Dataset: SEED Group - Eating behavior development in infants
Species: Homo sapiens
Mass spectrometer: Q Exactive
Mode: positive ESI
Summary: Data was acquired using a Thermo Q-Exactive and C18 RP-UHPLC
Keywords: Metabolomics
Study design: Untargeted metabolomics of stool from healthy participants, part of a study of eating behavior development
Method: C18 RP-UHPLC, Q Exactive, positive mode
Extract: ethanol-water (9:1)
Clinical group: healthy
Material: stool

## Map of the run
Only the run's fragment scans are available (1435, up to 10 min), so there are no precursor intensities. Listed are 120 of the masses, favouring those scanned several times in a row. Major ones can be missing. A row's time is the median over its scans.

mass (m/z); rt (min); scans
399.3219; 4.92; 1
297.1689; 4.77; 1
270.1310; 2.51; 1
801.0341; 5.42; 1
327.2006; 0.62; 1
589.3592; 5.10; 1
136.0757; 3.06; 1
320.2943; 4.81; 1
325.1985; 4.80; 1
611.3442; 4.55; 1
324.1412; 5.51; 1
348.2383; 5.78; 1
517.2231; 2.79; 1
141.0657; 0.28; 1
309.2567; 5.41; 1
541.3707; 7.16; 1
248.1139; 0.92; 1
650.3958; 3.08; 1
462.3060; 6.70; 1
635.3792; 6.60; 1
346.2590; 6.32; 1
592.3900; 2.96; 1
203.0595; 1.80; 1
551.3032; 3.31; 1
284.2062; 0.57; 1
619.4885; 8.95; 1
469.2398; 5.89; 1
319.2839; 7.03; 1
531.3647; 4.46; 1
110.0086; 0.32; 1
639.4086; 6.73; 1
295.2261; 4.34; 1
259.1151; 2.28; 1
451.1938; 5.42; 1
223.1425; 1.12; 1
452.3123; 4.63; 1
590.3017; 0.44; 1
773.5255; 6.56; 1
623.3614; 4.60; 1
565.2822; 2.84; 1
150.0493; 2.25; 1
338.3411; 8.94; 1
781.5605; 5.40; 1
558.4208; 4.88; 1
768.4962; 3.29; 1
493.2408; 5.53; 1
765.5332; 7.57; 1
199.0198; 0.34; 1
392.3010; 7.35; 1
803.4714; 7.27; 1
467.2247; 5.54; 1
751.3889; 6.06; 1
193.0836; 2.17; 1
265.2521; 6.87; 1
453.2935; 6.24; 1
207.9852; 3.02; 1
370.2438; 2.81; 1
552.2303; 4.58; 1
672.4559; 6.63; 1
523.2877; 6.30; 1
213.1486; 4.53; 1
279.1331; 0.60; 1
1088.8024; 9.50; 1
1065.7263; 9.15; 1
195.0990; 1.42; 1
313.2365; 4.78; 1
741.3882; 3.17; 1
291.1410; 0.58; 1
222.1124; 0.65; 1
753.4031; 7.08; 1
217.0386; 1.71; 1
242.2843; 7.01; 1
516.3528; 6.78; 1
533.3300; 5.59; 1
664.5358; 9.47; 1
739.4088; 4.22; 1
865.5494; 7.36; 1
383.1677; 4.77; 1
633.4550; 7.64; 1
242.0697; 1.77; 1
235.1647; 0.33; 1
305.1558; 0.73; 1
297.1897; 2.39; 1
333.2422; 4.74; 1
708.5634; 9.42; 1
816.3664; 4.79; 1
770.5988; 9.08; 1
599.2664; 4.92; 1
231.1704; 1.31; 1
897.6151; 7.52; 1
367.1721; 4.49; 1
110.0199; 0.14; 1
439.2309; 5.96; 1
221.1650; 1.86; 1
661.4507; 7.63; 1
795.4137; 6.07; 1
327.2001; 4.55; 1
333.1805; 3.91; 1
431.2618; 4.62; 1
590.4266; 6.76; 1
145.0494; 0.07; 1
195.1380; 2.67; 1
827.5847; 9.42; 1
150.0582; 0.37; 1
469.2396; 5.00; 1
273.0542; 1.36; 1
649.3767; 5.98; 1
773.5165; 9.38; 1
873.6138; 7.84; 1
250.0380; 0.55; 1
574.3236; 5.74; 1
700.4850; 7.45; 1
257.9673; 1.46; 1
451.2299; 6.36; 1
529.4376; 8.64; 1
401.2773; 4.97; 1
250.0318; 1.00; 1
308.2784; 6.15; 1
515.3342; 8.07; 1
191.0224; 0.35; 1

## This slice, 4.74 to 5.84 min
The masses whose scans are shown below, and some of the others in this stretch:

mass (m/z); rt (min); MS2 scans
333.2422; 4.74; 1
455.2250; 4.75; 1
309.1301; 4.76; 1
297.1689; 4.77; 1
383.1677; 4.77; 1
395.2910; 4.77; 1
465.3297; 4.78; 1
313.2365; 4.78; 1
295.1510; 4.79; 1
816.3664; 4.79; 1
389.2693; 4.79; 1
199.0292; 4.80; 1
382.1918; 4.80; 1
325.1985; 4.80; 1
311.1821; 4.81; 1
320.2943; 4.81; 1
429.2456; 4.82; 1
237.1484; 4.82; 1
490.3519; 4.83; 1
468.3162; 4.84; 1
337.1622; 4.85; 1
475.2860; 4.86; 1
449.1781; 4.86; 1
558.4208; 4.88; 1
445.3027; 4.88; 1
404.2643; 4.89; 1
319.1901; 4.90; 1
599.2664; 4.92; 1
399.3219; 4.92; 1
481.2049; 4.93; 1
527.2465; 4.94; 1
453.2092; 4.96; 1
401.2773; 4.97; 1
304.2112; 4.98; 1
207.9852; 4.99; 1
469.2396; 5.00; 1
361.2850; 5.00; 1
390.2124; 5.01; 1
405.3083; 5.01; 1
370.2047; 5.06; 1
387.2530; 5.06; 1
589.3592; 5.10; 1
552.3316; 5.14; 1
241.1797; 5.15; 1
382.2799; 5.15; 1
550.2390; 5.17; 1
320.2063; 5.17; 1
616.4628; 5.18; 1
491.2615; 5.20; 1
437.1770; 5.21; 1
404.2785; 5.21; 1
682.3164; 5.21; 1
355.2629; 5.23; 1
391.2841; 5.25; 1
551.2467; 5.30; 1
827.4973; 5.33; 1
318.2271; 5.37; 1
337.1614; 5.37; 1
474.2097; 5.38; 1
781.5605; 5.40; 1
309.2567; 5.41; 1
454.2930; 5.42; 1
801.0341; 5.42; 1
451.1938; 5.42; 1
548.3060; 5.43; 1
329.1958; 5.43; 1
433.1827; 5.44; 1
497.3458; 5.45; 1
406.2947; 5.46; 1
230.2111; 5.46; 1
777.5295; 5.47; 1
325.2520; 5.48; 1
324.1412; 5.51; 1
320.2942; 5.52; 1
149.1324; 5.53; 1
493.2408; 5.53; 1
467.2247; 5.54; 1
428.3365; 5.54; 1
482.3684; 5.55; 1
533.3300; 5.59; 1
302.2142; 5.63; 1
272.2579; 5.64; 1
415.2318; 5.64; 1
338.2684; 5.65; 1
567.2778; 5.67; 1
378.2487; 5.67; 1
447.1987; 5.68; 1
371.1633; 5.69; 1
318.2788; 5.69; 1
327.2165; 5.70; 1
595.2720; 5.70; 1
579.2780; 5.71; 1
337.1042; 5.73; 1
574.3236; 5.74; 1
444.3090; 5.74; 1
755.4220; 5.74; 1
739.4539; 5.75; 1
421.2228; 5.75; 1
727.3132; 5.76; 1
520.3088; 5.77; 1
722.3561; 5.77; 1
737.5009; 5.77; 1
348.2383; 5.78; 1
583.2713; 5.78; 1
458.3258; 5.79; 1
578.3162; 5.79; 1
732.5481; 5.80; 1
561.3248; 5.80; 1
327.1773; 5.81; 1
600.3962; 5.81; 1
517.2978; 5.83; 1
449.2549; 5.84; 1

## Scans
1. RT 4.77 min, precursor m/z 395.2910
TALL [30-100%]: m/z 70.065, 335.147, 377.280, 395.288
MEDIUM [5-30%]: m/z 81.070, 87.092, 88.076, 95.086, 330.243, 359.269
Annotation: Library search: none. No confident formula. Precursor loses H2O to 377.280, 2 H2O to 359.269. Fragments with one fitting formula: 95.086 C7H11+, 88.076 C4H10NO+, 87.092 C4H11N2+, 81.070 C6H9+, 70.065 C4H8N+. Possible markers: 70.065 (proline immonium).

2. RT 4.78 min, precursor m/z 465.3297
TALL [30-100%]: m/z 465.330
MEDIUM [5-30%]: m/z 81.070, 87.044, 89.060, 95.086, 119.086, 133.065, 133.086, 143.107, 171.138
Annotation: Tentative composition C26H45N2O5+. A better scan would help confirm this. (p = 0.72).
Structure candidates for C26H41NO5 [M+NH4]+, most likely first:
- 7-oxo-glycolithocholate, CC(CCC(=O)NCC(=O)O)C1CCC2C3C(=O)CC4CC(O)CCC4(C)C3CCC12C 29%
- something else 71%
Annotated peaks:
- 81.070 C6H9+
- 87.044 C4H7O2+
- 95.086 C7H11+
- 119.086 C9H11+
- 133.065 C9H9O+
- 143.107 C8H15O2+
- 171.138 C10H19O2+
- 465.330 C26H45N2O5+ precursor

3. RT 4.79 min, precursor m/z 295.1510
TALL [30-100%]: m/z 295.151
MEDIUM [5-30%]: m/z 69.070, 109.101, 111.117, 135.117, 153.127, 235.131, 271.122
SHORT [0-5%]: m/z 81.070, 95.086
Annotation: C14H24NaO5+; most likely C14H24O5 as [M+Na]+. No structure assigned. (p = 0.77).
Annotated peaks:
- 69.070 C5H9+
- 81.070 C6H9+
- 95.086 C7H11+
- 109.101 C8H13+
- 111.117 C8H15+
- 135.117 C10H15+
- 153.127 C10H17O+
- 235.131 C12H20NaO3+ loss of C2H4O2
- 295.151 C14H24NaO5+ precursor

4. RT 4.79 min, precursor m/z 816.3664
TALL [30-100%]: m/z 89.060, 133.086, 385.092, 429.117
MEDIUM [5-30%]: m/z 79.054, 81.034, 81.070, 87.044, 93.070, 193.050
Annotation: C38H58NO18+; most likely C38H54O18 as [M+NH4]+. No structure assigned. (p = 0.77).
Annotated peaks:
- 79.054 C6H7+
- 81.034 C5H5O+
- 81.070 C6H9+
- 87.044 C4H7O2+
- 89.060 C4H9O2+
- 93.070 C7H9+
- 193.050 C10H9O4+
- 385.092 C20H17O8+
- 429.117 C22H21O9+

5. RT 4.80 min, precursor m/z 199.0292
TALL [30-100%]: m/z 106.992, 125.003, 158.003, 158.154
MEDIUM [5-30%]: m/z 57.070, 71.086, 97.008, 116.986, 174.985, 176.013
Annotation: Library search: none. No confident formula. Fragments with one fitting formula: 57.070 C4H9+.

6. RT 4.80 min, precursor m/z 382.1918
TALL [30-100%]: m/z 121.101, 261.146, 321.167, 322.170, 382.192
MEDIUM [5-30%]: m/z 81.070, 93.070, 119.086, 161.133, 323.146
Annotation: C18H30NaO7+; most likely C18H30O7 as [M+Na]+. No structure assigned. What was isolated is the M+1 isotope of that ion. (p = 0.92)

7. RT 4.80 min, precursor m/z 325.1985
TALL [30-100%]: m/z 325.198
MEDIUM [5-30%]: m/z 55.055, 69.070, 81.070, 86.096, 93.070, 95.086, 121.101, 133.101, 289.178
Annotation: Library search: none. No confident formula. Precursor loses 2 H2O to 289.178. Fragments with one fitting formula: 121.101 C9H13+, 95.086 C7H11+, 93.070 C7H9+, 86.096 C5H12N+, 81.070 C6H9+, 69.070 C5H9+, 55.055 C4H7+. Possible markers: 86.096 (leucine or isoleucine immonium).

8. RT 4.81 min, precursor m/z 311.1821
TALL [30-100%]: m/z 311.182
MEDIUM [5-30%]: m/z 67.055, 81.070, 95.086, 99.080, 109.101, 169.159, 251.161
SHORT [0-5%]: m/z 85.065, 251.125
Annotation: C15H28NaO5+; most likely C15H28O5 as [M+Na]+. No structure assigned. A better scan would help confirm this. (p = 0.75).
Annotated peaks:
- 67.055 C5H7+
- 81.070 C6H9+
- 85.065 C5H9O+
- 95.086 C7H11+
- 99.080 C6H11O+
- 109.101 C8H13+
- 169.159 C11H21O+
- 251.125 C12H20NaO4+ loss of C3H8O
- 251.161 C13H24NaO3+ loss of C2H4O2
- 311.182 C15H28NaO5+ precursor

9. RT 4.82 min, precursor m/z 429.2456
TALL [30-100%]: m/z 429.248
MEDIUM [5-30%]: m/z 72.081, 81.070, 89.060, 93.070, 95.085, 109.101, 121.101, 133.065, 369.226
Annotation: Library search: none. No confident formula. Precursor loses C2H4O2 to 369.226. Fragments with one fitting formula: 121.101 C9H13+, 109.101 C8H13+, 95.085 C7H11+, 93.070 C7H9+, 89.060 C4H9O2+, 81.070 C6H9+, 72.081 C4H10N+. Possible markers: 89.060 (polyethylene glycol unit).

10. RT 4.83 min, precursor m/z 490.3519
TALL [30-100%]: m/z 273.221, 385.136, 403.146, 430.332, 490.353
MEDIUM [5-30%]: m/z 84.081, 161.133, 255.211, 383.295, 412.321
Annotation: C29H48NO5+; most likely C29H47NO5 as [M+H]+. No structure assigned. (p = 0.88). Likely class: Steroids and steroid derivatives.
Structure candidates for C29H47NO5 [M+H]+, most likely first:
- CC(=O)OC1CC(CO)CNC12OC1CC3C4CCC5CC(O)CCC5(C)C4CCC3(C)C1C2C (in silico) 15%
- CC(=O)OC1CCC2(C)C(CCC3C2CCC2(C)C3CC3OC4(NCC(CO)CC4O)C(C)C32)C1 (in silico) 3%
- something else 82%
Annotated peaks:
- 84.081 C5H10N+
- 161.133 C12H17+
- 255.211 C19H27+
- 273.221 C19H29O+
- 383.295 C26H39O2+
- 412.321 C27H42NO2+ loss of C2H6O3
- 430.332 C27H44NO3+ loss of C2H4O2
- 490.353 C29H48NO5+ precursor

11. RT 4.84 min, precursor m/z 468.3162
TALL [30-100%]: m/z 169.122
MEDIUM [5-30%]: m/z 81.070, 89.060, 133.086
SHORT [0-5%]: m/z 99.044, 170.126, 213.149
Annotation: C22H46NO9+; most likely C22H42O9 as [M+NH4]+. No structure assigned. (p = 0.81).
Annotated peaks:
- 81.070 C6H9+
- 89.060 C4H9O2+
- 99.044 C5H7O2+
- 169.122 C10H17O2+
- 213.149 C12H21O3+

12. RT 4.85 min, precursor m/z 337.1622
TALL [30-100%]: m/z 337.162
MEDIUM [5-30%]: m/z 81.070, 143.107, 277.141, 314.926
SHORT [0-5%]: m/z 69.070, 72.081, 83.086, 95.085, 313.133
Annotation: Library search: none. No confident formula. Precursor loses C2H4O2 to 277.141. Fragments with one fitting formula: 95.085 C7H11+, 83.086 C6H11+, 81.070 C6H9+, 72.081 C4H10N+, 69.070 C5H9+.

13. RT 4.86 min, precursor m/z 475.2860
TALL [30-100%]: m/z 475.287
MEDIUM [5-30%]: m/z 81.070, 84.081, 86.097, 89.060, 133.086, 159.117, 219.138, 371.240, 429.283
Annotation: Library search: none. No confident formula. Fragments with one fitting formula: 159.117 C12H15+, 89.060 C4H9O2+, 86.097 C5H12N+, 84.081 C5H10N+, 81.070 C6H9+. Possible markers: 89.060 (polyethylene glycol unit), 86.097 (leucine or isoleucine immonium), 84.081 (lysine or pipecolate immonium).

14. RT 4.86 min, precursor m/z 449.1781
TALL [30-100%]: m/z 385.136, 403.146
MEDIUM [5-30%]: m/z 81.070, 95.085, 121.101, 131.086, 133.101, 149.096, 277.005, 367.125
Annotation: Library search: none. Tentative formulas, best first: C18H29N2O11+ 0.09. Fragments with one fitting formula: 149.096 C10H13O+, 131.086 C10H11+, 121.101 C9H13+, 95.085 C7H11+, 81.070 C6H9+.

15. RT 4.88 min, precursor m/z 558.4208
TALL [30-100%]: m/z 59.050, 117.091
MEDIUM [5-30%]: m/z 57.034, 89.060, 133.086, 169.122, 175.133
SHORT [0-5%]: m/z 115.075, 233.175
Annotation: [M+NH4]+ of C27H56O10, probably PPG (9), CC(O)COC(C)COC(C)COC(C)COC(C)COC(C)COC(C)COC(C)COC(C)CO. (p = 0.82). Likely class: Organooxygen compounds.
Structure candidates for C27H56O10 [M+NH4]+, most likely first:
- PPG (9), CC(O)COC(C)COC(C)COC(C)COC(C)COC(C)COC(C)COC(C)COC(C)CO 82%
- something else 18%
Annotated peaks:
- 57.034 C3H5O+
- 59.050 C3H7O+
- 89.060 C4H9O2+ (*COC(C)CO)
- 115.075 C6H11O2+
- 117.091 C6H13O2+
- 169.122 C10H17O2+
- 175.133 C9H19O3+
- 233.175 C12H25O4+

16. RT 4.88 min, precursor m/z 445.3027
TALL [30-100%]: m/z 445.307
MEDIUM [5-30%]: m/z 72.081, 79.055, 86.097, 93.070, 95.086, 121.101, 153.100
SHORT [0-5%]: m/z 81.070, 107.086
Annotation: C24H42N2NaO4+; most likely C24H42N2O4 as [M+Na]+. No structure assigned. Another ion of the same compound would help confirm this. (p = 0.78).
Annotated peaks:
- 72.081 C4H10N+
- 79.055 C6H7+
- 81.070 C6H9+
- 86.097 C5H12N+
- 93.070 C7H9+
- 95.086 C7H11+
- 107.086 C8H11+
- 121.101 C9H13+
- 153.100 C6H14N2NaO+
- 445.307 C24H42N2NaO4+ precursor

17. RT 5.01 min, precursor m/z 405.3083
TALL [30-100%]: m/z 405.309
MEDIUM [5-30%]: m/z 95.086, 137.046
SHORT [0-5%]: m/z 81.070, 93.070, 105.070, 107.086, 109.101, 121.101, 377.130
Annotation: C22H42N2NaO3+; most likely C22H42N2O3 as [M+Na]+. No structure assigned. Another ion of the same compound would help confirm this. (p = 0.92).
Annotated peaks:
- 81.070 C6H9+
- 93.070 C7H9+
- 95.086 C7H11+
- 105.070 C8H9+
- 107.086 C8H11+
- 109.101 C8H13+
- 121.101 C9H13+
- 405.309 C22H42N2NaO3+ precursor

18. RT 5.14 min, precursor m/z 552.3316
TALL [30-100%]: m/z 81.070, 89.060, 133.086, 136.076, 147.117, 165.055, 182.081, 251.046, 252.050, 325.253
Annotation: C33H46NO6+; most likely C33H45NO6 as [M+H]+. No structure assigned. (p = 0.84).
Annotated peaks:
- 81.070 C6H9+
- 136.076 C8H10NO+
- 147.117 C11H15+
- 165.055 C9H9O3+
- 182.081 C9H12NO3+
- 252.050 C11H10NO6+
- 325.253 C23H33O+

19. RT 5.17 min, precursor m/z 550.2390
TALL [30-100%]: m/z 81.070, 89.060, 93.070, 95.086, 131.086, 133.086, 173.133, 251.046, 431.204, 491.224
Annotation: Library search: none. No confident formula. Fragments with one fitting formula: 173.133 C13H17+, 131.086 C10H11+, 95.086 C7H11+, 93.070 C7H9+, 89.060 C4H9O2+, 81.070 C6H9+. Possible markers: 89.060 (polyethylene glycol unit).

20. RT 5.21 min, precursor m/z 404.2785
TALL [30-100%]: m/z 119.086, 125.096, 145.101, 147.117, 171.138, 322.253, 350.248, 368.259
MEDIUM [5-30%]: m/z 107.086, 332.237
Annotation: C24H38NO4+; most likely C24H37NO4 as [M+H]+. No structure assigned. (p = 0.94). Likely class: Steroids and steroid derivatives.
Annotated peaks:
- 107.086 C8H11+
- 119.086 C9H11+
- 125.096 C8H13O+
- 145.101 C11H13+
- 147.117 C11H15+
- 171.138 C10H19O2+
- 322.253 C23H32N+
- 332.237 C24H30N+
- 350.248 C24H32NO+ loss of 3 H2O
- 368.259 C24H34NO2+ loss of 2 H2O

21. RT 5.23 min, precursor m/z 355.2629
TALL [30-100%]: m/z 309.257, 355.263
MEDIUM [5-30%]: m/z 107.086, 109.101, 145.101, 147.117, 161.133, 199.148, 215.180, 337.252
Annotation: [M+H-2H2O]+, C24H38O4, CC(CCC(=O)O)C1CCC2C3CCC4CC(O)CCC4(C)C3CC(=O)C12C, 12-Ketolithocholic acid [level 2]. (Lipids and lipid-like molecules / Steroids and steroid derivatives).
Annotated peaks:
- 107.086 C8H11+
- 109.101 C8H13+
- 145.101 C11H13+
- 147.117 C11H15+
- 161.133 C12H17+
- 199.148 C15H19+
- 215.180 C16H23+
- 309.257 C23H33+ loss of CH2O2
- 337.252 C24H33O+ loss of H2O
- 355.263 C24H35O2+ precursor

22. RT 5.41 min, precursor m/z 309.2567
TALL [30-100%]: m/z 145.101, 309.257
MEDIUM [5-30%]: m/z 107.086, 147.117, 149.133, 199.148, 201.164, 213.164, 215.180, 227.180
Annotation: The ion is C23H33+. May be an in-source fragment. (p = 0.96).
Annotated peaks:
- 107.086 C8H11+
- 145.101 C11H13+
- 147.117 C11H15+
- 149.133 C11H17+
- 199.148 C15H19+
- 201.164 C15H21+
- 213.164 C16H21+ loss of C7H12
- 215.180 C16H23+ loss of C7H10
- 227.180 C17H23+ loss of C6H10
- 309.257 C23H33+ precursor

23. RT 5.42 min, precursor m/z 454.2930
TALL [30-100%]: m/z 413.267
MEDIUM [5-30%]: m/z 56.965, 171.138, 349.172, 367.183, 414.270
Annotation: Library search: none. Tentative formulas, best first: C21H45NO7P+ 0.28.

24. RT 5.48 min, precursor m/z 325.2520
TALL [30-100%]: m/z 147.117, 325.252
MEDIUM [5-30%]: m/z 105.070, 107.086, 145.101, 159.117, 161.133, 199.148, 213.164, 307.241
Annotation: The ion is C23H33O+. (p = 0.99).
Annotated peaks:
- 105.070 C8H9+
- 107.086 C8H11+
- 145.101 C11H13+
- 147.117 C11H15+
- 159.117 C12H15+
- 161.133 C12H17+
- 199.148 C15H19+
- 213.164 C16H21+
- 307.241 C23H31+ loss of H2O
- 325.252 C23H33O+ precursor

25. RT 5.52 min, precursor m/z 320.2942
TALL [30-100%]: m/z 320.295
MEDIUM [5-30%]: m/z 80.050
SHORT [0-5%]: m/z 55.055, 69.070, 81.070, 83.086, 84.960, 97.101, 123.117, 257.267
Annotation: The ion is C21H38NO+. (p = 0.93).
Structure candidates for C21H38NO [M]+, most likely first:
- 16-pyridin-1-ium-1-ylhexadecan-1-ol, OCCCCCCCCCCCCCCCC[n+]1ccccc1 10%
- something else 90%
Annotated peaks:
- 55.055 C4H7+
- 69.070 C5H9+
- 80.050 C5H6N+
- 81.070 C6H9+
- 83.086 C6H11+
- 97.101 C7H13+
- 123.117 C9H15+
- 320.295 C21H38NO+ precursor

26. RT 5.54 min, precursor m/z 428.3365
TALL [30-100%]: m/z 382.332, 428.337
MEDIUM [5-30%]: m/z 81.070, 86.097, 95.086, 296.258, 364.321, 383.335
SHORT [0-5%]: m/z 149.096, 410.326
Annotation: C24H46NO5+; most likely C24H45NO5 as [M+H]+. No structure assigned. (p = 0.86). Likely class: Carboxylic acids and derivatives.
Structure candidates for C24H45NO5 [M+H]+, most likely first:
- CCC(C)C(NC(=O)CCCCCCCCCCCCCCCCC(=O)O)C(=O)O (in silico) 16%
- CC(C)CC(NC(=O)CCCCCCCCCCCCCCCCC(=O)O)C(=O)O (in silico) 4%
- something else 80%
Annotated peaks:
- 81.070 C6H9+
- 86.097 C5H12N+
- 95.086 C7H11+
- 149.096 C10H13O+
- 296.258 C18H34NO2+
- 364.321 C23H42NO2+ loss of CH2O2 + H2O
- 382.332 C23H44NO3+ loss of CH2O2
- 410.326 C24H44NO4+ loss of H2O
- 428.337 C24H46NO5+ precursor

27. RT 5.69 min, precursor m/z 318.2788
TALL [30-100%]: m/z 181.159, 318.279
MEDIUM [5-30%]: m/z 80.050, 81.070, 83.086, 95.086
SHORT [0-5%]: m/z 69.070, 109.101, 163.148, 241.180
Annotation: The ion is C21H36NO+. (p = 1.00).
Annotated peaks:
- 69.070 C5H9+
- 80.050 C5H6N+
- 81.070 C6H9+
- 83.086 C6H11+
- 95.086 C7H11+
- 109.101 C8H13+
- 163.148 C12H19+
- 181.159 C12H21O+
- 318.279 C21H36NO+ precursor

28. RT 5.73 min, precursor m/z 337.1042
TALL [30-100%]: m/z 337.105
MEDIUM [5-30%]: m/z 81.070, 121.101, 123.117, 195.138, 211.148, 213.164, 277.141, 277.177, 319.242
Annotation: The ion is C18H18NaO5+. Another ion of the same compound would help confirm this.

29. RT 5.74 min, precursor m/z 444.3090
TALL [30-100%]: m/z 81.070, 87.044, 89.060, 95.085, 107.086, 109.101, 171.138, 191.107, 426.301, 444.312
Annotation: Tentative composition C27H42NO4+. A better scan would help confirm this. (p = 0.89).
Annotated peaks:
- 81.070 C6H9+
- 87.044 C4H7O2+
- 95.085 C7H11+
- 107.086 C8H11+
- 109.101 C8H13+
- 171.138 C10H19O2+
- 191.107 C12H15O2+
- 426.301 C27H40NO3+ loss of H2O
- 444.312 C27H42NO4+ precursor

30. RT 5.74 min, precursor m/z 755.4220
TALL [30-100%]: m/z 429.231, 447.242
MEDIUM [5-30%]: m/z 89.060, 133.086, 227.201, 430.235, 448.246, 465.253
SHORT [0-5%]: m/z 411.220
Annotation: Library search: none. No confident formula. Fragments with one fitting formula: 89.060 C4H9O2+.

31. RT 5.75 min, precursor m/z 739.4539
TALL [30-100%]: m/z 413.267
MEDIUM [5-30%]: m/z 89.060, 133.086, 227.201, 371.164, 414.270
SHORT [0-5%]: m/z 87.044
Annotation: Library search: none. Tentative formulas, best first: C40H68O10P+ 0.49. Fragments with one fitting formula: 89.060 C4H9O2+.

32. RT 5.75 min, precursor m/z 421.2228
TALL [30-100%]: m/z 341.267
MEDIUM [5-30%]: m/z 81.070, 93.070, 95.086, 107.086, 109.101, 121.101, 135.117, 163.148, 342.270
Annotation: Tentative composition C18H38NaO7S+. (p = 0.67).
Structure candidates for C18H38O7S [M+Na]+, most likely first:
- 2-[2-(2-dodecoxyethoxy)ethoxy]ethyl hydrogen sulfate, CCCCCCCCCCCCOCCOCCOCCOS(=O)(=O)O 35%
- something else 65%
Annotated peaks:
- 81.070 C6H9+
- 93.070 C7H9+
- 95.086 C7H11+
- 107.086 C8H11+
- 109.101 C8H13+
- 121.101 C9H13+
- 135.117 C10H15+
- 163.148 C12H19+
- 341.267 C18H38NaO4+ loss of SO3

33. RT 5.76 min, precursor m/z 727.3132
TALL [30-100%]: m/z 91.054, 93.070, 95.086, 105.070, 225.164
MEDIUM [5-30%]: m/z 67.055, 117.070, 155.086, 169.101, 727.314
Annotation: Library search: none. Tentative formulas, best first: C30H51N2O18+ 0.74; C42H47O11+ 0.12; C35H51O16+ 0.08. If C30H51N2O18+: assigned ions: 225.164 C17H21+, 169.101 C13H13+, 155.086 C12H11+, 117.070 C9H9+, 105.070 C8H9+, 95.086 C7H11+, 93.070 C7H9+, 91.054 C7H7+, 67.055 C5H7+.

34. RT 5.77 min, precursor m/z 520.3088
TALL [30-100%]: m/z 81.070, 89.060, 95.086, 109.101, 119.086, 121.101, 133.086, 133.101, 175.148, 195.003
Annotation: The ion is C23H47NNaO10+. Another ion of the same compound would help confirm this. (p = 0.94).
Annotated peaks:
- 81.070 C6H9+
- 89.060 C4H9O2+
- 95.086 C7H11+
- 109.101 C8H13+
- 119.086 C9H11+
- 121.101 C9H13+
- 175.148 C13H19+

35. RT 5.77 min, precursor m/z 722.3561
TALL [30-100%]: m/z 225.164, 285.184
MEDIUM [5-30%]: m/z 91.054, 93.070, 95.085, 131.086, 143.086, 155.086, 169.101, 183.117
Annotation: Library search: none. Tentative formulas, best first: C33H56NO16+ 0.15. Fragments with one fitting formula: 169.101 C13H13+, 155.086 C12H11+, 143.086 C11H11+, 131.086 C10H11+, 95.085 C7H11+, 93.070 C7H9+, 91.054 C7H7+. Possible markers: 91.054 (benzyl or tropylium).

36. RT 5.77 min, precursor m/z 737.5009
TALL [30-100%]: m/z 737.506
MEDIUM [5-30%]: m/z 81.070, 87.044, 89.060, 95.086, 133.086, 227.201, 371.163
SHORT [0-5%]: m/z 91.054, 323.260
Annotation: Tentative composition C36H74NaO13+. Another ion of the same compound would help confirm this. (p = 0.83).
Annotated peaks:
- 81.070 C6H9+
- 87.044 C4H7O2+
- 89.060 C4H9O2+
- 91.054 C7H7+
- 95.086 C7H11+
- 227.201 C14H27O2+
- 737.506 C36H74NaO13+ precursor

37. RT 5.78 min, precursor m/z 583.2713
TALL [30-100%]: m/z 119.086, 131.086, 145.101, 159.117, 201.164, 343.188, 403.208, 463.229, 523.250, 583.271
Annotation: C27H44NaO12+; most likely C27H44O12 as [M+Na]+. No structure assigned. Another ion of the same compound would help confirm this. (p = 0.84).
Annotated peaks:
- 119.086 C9H11+
- 131.086 C10H11+
- 145.101 C11H13+
- 159.117 C12H15+
- 201.164 C15H21+
- 343.188 C19H28NaO4+
- 403.208 C21H32NaO6+
- 463.229 C23H36NaO8+
- 523.250 C25H40NaO10+ loss of C2H4O2
- 583.271 C27H44NaO12+ precursor

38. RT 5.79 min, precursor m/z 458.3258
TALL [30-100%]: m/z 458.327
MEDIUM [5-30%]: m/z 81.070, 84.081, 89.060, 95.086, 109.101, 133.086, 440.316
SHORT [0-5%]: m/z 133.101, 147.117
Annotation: The ion is C28H44NO4+. (p = 0.99).
Annotated peaks:
- 81.070 C6H9+
- 84.081 C5H10N+
- 95.086 C7H11+
- 109.101 C8H13+
- 147.117 C11H15+
- 440.316 C28H42NO3+ loss of H2O
- 458.327 C28H44NO4+ precursor

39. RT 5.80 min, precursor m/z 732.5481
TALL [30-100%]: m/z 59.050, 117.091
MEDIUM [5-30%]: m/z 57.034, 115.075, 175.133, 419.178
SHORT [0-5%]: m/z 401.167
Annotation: PPG (12), CC(O)COC(C)COC(C)COC(C)COC(C)COC(C)COC(C)COC(C)COC(C)COC(C)COC(C)COC(C)CO; C36H74O13, [M+NH4]+. No standard was run. (p = 0.95). Likely class: Organooxygen compounds.
Structure candidates for C36H74O13 [M+NH4]+, most likely first:
- PPG (12), CC(O)COC(C)COC(C)COC(C)COC(C)COC(C)COC(C)COC(C)COC(C)COC(C)COC(C)COC(C)CO 95%
- something else 5%
Annotated peaks:
- 57.034 C3H5O+
- 59.050 C3H7O+
- 115.075 C6H11O2+
- 117.091 C6H13O2+
- 175.133 C9H19O3+
- 401.167 C15H29O12+

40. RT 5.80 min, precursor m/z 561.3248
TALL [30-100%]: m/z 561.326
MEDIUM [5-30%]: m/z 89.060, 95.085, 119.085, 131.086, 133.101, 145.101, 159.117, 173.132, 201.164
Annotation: Tentative composition C26H50NaO11+. Another ion of the same compound would help confirm this. (p = 0.57).
Annotated peaks:
- 89.060 C4H9O2+
- 95.085 C7H11+
- 119.085 C9H11+
- 131.086 C10H11+
- 145.101 C11H13+
- 159.117 C12H15+
- 173.132 C13H17+
- 201.164 C15H21+
- 561.326 C26H50NaO11+ precursor

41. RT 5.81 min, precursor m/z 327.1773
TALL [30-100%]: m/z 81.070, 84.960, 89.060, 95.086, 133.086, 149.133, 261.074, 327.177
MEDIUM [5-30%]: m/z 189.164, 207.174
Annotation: Tentative composition C15H28NaO6+. Another ion of the same compound would help confirm this. (p = 0.78).
Annotated peaks:
- 81.070 C6H9+
- 89.060 C4H9O2+
- 95.086 C7H11+
- 149.133 C11H17+
- 189.164 C14H21+
- 207.174 C14H23O+
- 327.177 C15H28NaO6+ precursor

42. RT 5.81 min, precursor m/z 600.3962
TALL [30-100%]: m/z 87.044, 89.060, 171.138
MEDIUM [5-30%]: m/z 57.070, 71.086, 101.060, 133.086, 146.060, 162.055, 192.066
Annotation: The ion is C28H58NO12+. (p = 0.94).
Annotated peaks:
- 57.070 C4H9+
- 71.086 C5H11+
- 87.044 C4H7O2+
- 89.060 C4H9O2+
- 101.060 C5H9O2+
- 162.055 C9H8NO2+
- 171.138 C10H19O2+
- 192.066 C10H10NO3+

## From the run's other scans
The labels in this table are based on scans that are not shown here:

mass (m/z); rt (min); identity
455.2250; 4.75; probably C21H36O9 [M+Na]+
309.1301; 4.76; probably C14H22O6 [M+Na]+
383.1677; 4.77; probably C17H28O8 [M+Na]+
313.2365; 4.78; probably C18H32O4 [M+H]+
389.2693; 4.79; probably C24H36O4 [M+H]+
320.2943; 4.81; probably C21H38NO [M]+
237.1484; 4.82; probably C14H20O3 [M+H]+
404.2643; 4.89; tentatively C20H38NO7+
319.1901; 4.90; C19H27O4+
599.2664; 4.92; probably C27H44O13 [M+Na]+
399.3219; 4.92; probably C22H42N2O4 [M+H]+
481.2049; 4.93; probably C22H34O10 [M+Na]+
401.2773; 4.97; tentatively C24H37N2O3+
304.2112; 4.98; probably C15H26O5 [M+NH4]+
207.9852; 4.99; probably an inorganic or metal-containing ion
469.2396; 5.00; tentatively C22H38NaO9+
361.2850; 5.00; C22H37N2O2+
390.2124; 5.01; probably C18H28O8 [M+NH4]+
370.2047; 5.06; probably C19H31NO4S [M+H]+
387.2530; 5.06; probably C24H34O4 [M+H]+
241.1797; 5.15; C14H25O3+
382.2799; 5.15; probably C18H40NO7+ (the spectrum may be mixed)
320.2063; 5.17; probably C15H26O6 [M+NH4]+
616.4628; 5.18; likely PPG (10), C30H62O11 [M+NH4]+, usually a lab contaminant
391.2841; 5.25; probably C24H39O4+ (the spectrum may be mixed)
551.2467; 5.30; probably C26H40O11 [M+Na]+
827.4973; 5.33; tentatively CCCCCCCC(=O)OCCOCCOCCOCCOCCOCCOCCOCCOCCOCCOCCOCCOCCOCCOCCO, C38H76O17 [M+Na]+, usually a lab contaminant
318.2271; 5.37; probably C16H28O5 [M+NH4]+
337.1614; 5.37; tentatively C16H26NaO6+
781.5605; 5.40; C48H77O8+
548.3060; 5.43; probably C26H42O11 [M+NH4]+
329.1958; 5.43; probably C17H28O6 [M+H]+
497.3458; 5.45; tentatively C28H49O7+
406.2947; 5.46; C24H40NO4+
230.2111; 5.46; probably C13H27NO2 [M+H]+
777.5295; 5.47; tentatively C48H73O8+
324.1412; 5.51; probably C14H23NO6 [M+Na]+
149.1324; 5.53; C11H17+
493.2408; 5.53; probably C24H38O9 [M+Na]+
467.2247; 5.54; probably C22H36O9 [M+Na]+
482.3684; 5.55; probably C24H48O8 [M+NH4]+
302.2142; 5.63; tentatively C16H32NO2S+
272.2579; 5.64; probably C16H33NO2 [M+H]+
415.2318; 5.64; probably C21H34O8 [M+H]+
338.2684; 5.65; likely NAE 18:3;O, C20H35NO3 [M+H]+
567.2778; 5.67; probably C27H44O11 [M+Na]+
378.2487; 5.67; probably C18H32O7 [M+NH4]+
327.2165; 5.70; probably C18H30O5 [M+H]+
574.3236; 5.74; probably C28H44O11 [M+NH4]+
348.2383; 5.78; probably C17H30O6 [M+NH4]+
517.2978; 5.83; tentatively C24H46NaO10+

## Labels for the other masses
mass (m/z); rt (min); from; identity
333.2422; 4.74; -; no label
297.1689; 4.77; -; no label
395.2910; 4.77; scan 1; no label
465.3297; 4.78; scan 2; tentatively C26H45N2O5+
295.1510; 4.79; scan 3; probably C14H24O5 [M+Na]+
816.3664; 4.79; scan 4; probably C38H54O18 [M+NH4]+
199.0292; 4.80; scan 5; no label
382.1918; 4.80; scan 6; perhaps an isotope peak of C18H30NaO7+
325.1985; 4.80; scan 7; no label
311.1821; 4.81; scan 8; probably C15H28O5 [M+Na]+
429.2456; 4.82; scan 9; no label
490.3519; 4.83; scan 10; probably C29H47NO5 [M+H]+
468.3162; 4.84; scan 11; probably C22H42O9 [M+NH4]+
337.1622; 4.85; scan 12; no label
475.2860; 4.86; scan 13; no label
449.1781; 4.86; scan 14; no label
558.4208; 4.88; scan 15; likely PPG (9), C27H56O10 [M+NH4]+, usually a lab contaminant
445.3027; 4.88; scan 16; probably C24H42N2O4 [M+Na]+
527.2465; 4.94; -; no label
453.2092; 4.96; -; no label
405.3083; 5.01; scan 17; probably C22H42N2O3 [M+Na]+
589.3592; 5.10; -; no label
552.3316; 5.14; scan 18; probably C33H45NO6 [M+H]+
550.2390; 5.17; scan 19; no label
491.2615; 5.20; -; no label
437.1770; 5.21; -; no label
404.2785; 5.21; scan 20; probably C24H37NO4 [M+H]+
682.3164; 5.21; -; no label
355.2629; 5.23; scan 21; putatively 12-Ketolithocholic acid, C24H38O4 [M+H-2H2O]+
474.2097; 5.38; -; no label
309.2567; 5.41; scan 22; probably C23H33+
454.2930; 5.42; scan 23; no label
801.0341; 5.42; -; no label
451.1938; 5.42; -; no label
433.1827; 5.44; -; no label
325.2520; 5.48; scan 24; C23H33O+
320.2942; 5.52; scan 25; C21H38NO+
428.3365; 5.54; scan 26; probably C24H45NO5 [M+H]+
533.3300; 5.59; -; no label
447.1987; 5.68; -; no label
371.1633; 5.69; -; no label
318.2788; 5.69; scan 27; C21H36NO+
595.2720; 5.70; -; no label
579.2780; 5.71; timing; probably [M+Na]+ of the molecule that gives 574.3236 (C28H44O11)
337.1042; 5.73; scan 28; probably C18H18NaO5+
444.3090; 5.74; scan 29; tentatively C27H42NO4+
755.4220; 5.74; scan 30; no label
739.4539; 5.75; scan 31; no label
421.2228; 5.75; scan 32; tentatively C18H38NaO7S+
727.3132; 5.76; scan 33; no label
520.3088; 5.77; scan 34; probably C23H47NNaO10+
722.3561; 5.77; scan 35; no label
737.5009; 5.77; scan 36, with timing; probably [M+Na]+ of the molecule that gives 732.5481 (PPG (12)), usually a lab contaminant
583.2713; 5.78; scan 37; probably C27H44O12 [M+Na]+
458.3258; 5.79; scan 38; C28H44NO4+
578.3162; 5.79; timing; probably [M+NH4]+ of the molecule that gives 583.2713 (C27H44O12)
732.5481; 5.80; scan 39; PPG (12), C36H74O13 [M+NH4]+, usually a lab contaminant
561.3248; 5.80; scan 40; tentatively C26H50NaO11+
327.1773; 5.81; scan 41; tentatively C15H28NaO6+
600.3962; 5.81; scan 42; C28H58NO12+
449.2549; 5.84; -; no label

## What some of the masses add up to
- At 5.74 min, 2 masses probably come from one molecule, C28H44O11: 574.3236 [M+NH4]+ and 579.2780 [M+Na]+.
- At 5.78 min, 2 masses probably come from one molecule, C27H44O12: 583.2713 [M+Na]+ and 578.3162 [M+NH4]+.
- At 5.80 min, 2 masses probably come from one molecule, PPG (12) (C36H74O13), usually a lab contaminant: 732.5481 [M+NH4]+ and 737.5009 [M+Na]+.